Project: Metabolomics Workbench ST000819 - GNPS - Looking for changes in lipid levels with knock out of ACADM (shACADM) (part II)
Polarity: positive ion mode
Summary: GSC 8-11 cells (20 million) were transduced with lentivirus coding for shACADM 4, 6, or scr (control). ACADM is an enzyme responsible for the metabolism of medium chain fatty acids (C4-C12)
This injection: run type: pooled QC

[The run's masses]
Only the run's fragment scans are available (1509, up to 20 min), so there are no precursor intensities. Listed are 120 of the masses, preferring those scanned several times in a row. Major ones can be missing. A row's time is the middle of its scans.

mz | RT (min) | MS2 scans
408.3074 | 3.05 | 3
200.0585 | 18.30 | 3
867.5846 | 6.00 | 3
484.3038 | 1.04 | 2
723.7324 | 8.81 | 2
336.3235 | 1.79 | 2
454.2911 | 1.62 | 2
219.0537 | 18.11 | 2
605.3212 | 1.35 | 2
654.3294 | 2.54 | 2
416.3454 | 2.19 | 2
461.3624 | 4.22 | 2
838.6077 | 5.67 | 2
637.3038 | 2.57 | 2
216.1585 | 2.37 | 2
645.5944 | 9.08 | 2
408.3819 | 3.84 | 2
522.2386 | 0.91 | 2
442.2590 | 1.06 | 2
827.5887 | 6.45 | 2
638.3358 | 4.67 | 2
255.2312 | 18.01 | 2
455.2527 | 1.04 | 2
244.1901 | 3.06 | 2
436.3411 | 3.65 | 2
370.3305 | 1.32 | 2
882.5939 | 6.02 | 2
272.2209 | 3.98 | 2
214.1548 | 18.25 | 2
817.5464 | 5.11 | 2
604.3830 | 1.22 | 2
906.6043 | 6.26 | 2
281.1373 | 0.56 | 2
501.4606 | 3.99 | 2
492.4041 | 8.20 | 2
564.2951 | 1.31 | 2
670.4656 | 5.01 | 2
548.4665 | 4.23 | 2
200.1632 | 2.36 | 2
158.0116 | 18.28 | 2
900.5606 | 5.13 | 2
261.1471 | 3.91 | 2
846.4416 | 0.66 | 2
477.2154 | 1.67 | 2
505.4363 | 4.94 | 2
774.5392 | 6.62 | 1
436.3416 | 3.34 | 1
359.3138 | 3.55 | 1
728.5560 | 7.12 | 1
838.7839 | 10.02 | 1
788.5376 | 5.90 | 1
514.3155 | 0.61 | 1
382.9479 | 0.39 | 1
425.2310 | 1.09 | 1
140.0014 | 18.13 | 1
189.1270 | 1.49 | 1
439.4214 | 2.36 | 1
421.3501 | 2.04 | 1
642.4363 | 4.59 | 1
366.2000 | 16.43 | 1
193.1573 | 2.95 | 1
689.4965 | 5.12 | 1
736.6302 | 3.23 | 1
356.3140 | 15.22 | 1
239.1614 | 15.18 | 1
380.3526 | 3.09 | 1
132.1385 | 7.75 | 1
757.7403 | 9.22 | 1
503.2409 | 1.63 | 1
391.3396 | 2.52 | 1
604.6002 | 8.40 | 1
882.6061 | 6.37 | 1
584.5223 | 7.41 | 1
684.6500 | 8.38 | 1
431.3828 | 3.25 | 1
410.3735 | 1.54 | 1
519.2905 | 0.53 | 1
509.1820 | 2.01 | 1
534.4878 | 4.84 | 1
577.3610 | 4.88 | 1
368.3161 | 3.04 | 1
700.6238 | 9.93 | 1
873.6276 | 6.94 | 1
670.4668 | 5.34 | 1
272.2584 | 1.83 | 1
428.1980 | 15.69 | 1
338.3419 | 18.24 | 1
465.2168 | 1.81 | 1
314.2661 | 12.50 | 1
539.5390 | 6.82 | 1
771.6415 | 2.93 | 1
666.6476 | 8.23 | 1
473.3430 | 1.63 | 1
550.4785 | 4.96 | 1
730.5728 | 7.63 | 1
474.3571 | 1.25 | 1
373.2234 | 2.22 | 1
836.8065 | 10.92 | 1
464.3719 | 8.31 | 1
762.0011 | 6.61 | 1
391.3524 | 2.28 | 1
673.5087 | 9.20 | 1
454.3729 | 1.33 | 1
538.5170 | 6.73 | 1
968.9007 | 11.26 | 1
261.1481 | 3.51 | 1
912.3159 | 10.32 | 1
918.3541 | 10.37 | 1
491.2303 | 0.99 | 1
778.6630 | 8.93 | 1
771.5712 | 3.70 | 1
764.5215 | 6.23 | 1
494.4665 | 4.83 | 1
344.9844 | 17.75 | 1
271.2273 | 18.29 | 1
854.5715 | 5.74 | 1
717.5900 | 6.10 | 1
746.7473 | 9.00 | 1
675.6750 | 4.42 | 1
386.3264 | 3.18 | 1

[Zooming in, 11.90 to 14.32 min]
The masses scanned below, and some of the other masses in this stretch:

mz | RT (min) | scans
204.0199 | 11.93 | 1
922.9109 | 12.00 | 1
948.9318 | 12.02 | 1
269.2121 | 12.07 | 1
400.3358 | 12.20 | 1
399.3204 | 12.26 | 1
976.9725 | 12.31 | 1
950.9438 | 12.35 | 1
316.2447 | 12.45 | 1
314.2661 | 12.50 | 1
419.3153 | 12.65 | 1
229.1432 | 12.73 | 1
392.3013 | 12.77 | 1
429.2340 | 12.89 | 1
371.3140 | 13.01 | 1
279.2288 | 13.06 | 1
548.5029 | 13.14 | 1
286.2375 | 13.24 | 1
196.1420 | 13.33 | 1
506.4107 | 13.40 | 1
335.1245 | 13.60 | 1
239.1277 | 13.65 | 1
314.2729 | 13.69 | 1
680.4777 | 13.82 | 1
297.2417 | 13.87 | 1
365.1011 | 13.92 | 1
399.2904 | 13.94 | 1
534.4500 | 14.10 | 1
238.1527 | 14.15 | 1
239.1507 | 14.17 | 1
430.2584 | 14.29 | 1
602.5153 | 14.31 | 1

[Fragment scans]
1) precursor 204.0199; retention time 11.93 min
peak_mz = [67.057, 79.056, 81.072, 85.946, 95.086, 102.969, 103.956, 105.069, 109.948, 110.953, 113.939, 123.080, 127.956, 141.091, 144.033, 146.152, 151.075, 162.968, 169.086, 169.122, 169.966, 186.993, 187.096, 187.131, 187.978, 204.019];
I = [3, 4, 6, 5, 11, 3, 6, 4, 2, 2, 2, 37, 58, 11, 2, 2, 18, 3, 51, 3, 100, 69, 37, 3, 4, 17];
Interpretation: Neutral losses: NH3 to 186.993.

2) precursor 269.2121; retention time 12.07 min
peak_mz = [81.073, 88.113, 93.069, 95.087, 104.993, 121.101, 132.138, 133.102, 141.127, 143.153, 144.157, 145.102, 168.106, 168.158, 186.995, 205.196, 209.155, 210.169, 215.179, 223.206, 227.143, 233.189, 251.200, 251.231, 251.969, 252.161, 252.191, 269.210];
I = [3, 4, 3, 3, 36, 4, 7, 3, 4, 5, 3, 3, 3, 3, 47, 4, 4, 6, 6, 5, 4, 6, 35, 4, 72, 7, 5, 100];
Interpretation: Neutral losses: H2O to 251.200. By mass alone: 132.138 C7H18NO+, 88.113 C5H14N+.

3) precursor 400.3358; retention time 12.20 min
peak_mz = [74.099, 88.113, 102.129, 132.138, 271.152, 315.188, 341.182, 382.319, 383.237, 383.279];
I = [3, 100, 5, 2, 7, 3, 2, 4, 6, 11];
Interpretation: By mass alone: 102.129 C6H16N+, 88.113 C5H14N+.

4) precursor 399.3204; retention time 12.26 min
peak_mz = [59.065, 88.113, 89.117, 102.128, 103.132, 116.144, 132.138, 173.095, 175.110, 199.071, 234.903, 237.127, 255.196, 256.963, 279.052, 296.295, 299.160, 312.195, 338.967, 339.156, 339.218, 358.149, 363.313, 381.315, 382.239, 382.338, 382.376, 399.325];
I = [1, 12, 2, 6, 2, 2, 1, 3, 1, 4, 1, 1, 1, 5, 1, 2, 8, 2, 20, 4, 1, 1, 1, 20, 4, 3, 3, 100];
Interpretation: By mass alone: 132.138 C7H18NO+, 116.144 C7H18N+, 102.128 C6H16N+, 88.113 C5H14N+.

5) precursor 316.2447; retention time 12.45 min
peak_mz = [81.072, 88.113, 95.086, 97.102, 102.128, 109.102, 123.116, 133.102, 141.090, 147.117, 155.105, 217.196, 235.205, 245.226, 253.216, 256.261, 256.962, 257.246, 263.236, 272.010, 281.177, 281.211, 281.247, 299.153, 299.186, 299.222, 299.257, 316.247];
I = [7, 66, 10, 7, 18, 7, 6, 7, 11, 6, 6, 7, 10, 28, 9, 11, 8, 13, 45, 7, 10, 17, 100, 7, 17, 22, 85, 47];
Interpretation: By mass alone: 109.102 C8H13+, 102.128 C6H16N+, 97.102 C7H13+, 95.086 C7H11+, 88.113 C5H14N+.

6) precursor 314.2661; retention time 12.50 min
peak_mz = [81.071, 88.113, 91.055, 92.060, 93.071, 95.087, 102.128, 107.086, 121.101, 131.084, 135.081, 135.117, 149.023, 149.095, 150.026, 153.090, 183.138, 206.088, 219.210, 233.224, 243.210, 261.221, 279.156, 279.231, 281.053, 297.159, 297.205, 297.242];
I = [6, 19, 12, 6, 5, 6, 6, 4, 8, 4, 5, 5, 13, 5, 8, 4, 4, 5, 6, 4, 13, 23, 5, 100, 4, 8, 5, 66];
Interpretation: Likely formula C18H32O3 ([M+NH4]+, ion C18H36NO3+).

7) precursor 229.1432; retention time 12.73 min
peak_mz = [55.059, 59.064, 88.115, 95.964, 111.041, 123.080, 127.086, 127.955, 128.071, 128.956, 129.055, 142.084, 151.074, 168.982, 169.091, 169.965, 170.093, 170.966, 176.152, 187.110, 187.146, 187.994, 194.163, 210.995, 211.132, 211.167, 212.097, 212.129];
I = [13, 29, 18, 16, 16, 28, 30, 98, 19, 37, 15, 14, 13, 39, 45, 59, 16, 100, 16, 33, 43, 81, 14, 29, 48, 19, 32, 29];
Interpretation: Neutral losses: H2O to 211.132.

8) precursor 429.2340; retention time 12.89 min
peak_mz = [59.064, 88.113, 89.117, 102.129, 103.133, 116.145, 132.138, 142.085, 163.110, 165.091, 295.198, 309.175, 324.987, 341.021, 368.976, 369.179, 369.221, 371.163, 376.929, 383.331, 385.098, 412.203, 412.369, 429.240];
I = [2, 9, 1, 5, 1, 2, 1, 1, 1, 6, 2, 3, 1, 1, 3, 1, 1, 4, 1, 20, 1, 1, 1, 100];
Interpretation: By mass alone: 132.138 C7H18NO+, 102.129 C6H16N+, 88.113 C5H14N+.

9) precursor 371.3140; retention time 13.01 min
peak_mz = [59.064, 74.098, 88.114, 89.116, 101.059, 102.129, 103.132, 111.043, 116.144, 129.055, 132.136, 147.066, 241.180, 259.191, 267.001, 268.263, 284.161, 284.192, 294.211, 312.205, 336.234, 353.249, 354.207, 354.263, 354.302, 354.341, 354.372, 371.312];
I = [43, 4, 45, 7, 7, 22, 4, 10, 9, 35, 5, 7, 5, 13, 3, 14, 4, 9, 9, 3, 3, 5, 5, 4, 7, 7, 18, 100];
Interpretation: Tentative composition C22H43O4+.

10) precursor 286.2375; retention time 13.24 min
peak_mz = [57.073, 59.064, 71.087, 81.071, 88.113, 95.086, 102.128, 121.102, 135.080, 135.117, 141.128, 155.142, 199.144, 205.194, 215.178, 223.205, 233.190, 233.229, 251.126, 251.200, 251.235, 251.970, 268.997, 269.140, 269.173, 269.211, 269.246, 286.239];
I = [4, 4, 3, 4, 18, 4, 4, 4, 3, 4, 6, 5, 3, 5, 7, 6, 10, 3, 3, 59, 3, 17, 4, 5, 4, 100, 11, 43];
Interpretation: Neutral losses: NH3 to 269.211, H2O + NH3 to 251.200. Tentative composition C16H32NO3+.

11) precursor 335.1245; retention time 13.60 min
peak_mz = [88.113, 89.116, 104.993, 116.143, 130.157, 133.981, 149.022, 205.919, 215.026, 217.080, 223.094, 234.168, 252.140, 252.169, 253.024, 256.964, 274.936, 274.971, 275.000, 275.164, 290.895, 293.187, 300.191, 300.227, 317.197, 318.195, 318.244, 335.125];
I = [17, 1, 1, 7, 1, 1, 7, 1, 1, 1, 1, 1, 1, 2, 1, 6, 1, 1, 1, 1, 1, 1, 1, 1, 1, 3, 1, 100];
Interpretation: By mass alone: 116.143 C7H18N+, 88.113 C5H14N+.

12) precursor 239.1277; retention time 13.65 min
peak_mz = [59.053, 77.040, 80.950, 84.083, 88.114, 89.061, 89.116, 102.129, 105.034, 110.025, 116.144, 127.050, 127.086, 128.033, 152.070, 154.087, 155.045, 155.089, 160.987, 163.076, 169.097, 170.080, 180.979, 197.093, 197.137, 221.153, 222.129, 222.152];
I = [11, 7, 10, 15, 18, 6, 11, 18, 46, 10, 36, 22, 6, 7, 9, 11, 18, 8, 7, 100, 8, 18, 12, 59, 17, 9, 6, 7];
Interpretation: By mass alone: 102.129 C6H16N+.

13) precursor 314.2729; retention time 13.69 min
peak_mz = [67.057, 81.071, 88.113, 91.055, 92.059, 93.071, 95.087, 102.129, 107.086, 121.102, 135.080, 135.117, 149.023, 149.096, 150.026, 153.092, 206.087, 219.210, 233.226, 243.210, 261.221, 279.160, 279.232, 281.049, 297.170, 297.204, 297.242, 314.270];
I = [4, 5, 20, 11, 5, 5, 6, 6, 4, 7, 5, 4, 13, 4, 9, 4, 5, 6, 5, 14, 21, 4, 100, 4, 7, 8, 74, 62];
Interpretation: By mass alone: 102.129 C6H16N+, 93.071 C7H9+, 91.055 C7H7+, 88.113 C5H14N+.

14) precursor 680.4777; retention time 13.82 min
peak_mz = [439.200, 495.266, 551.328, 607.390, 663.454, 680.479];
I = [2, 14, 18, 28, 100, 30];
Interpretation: Neutral losses: NH3 to 663.454. [M+NH4]+ of C42H63O4P; probably Tris(2,4-di-tert-butylphenyl)phosphate, CC(C)(C)c1ccc(OP(=O)(Oc2ccc(C(C)(C)C)cc2C(C)(C)C)Oc2ccc(C(C)(C)C)cc2C(C)(C)C)c(C(C)(C)C)c1 or a near isomer. Class: Organic phosphoric acids and derivatives.
Candidates for C42H63O4P [M+NH4]+, with the chance of each: 36% Tris(2,4-di-tert-butylphenyl)phosphate, CC(C)(C)c1ccc(OP(=O)(Oc2ccc(C(C)(C)C)cc2C(C)(C)C)Oc2ccc(C(C)(C)C)cc2C(C)(C)C)c(C(C)(C)C)c1; 4% tris(3,5-ditert-butylphenyl) phosphate, CC(C)(C)c1cc(OP(=O)(Oc2cc(C(C)(C)C)cc(C(C)(C)C)c2)Oc2cc(C(C)(C)C)cc(C(C)(C)C)c2)cc(C(C)(C)C)c1; 60% not listed

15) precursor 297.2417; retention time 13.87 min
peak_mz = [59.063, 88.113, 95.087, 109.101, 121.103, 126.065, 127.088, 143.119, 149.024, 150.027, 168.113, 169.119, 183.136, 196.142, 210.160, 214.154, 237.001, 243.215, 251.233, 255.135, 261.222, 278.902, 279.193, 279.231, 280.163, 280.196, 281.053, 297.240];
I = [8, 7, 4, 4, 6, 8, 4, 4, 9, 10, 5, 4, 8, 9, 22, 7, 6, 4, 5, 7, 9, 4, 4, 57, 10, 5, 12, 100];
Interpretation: Neutral losses: H2O to 279.231, 2 H2O to 261.222. Tentative composition C18H33O3+. Another ion of the same compound would help confirm this.

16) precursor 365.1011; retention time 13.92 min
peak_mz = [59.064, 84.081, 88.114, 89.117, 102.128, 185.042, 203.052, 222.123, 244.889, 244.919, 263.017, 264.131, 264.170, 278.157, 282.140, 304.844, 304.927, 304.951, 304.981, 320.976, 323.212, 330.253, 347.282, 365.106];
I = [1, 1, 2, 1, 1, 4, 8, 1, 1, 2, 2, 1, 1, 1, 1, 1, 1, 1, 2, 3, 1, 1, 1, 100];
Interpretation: By mass alone: 102.128 C6H16N+, 84.081 C5H10N+.

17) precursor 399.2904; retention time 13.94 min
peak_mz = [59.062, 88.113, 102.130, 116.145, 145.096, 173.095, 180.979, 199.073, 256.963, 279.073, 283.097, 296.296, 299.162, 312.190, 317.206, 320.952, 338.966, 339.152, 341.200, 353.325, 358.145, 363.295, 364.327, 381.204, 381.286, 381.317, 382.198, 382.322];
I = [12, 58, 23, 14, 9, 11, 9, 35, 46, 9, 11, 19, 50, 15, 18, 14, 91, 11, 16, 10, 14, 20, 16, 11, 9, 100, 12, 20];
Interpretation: By mass alone: 145.096 C6H13N2O2+.

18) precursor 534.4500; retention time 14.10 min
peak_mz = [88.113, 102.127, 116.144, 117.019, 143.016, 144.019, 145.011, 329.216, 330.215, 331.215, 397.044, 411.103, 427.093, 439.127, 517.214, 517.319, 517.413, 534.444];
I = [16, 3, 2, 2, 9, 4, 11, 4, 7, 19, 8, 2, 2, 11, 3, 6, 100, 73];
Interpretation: By mass alone: 88.113 C5H14N+. Ranked ion formulas (unconfirmed): C33H60NO4+, score 0.19.

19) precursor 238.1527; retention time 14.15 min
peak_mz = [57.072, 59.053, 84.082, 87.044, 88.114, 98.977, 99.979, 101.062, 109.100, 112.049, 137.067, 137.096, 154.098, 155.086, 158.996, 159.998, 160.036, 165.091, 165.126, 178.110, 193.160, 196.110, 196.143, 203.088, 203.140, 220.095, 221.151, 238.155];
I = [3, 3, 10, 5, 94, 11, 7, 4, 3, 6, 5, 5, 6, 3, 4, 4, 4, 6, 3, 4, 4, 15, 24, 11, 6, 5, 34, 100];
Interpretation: Neutral losses: C2H2O to 196.143. By mass alone: 84.082 C5H10N+.

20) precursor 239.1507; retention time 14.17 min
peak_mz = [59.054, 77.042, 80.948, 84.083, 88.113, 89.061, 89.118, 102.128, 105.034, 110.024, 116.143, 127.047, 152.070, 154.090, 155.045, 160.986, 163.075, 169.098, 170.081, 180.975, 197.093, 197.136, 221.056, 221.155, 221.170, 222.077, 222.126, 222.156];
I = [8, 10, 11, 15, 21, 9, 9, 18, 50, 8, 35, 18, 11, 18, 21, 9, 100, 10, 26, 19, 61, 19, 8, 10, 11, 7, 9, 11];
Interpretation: By mass alone: 116.143 C7H18N+, 110.024 C5H4NO2+, 102.128 C6H16N+, 89.061 C4H9O2+.

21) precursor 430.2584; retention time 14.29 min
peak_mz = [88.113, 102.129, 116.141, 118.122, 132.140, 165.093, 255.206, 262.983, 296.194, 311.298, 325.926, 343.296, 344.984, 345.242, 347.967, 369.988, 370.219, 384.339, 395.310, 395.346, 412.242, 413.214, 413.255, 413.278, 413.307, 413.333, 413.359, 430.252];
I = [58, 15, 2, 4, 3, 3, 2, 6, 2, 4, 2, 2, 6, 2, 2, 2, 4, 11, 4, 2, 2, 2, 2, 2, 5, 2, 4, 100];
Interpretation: By mass alone: 118.122 C6H16NO+, 102.129 C6H16N+, 88.113 C5H14N+. Ranked ion formulas (unconfirmed): C25H36NO5+, score 0.11.

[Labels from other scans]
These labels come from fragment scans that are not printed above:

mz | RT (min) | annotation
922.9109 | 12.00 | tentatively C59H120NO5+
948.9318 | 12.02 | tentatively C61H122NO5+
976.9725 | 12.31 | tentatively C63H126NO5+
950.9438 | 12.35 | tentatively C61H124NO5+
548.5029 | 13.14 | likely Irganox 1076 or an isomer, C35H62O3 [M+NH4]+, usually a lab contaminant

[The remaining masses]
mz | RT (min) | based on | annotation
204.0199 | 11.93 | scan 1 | unassigned
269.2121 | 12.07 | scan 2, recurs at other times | unassigned (perhaps background, or a peak's tail)
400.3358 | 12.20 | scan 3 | unassigned
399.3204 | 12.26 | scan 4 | unassigned
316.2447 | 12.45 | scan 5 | unassigned
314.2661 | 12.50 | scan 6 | probably C18H32O3 [M+NH4]+
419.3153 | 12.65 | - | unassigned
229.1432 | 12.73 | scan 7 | unassigned
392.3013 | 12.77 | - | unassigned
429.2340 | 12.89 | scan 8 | unassigned
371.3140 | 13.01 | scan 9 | tentatively C22H43O4+
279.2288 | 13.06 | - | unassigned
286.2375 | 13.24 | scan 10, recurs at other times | tentatively C16H32NO3+ (perhaps background, or a peak's tail)
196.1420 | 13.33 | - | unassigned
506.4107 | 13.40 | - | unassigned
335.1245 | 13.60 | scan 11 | unassigned
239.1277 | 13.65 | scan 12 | unassigned
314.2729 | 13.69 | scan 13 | unassigned
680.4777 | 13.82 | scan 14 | likely Tris(2,4-di-tert-butylphenyl)phosphate or an isomer, C42H63O4P [M+NH4]+, usually a lab contaminant
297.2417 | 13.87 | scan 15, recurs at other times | tentatively C18H33O3+ (perhaps background, or a peak's tail)
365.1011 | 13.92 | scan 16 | unassigned
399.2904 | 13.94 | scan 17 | unassigned
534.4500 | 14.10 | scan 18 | unassigned
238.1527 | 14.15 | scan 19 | unassigned
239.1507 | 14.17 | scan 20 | unassigned
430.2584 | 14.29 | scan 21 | unassigned
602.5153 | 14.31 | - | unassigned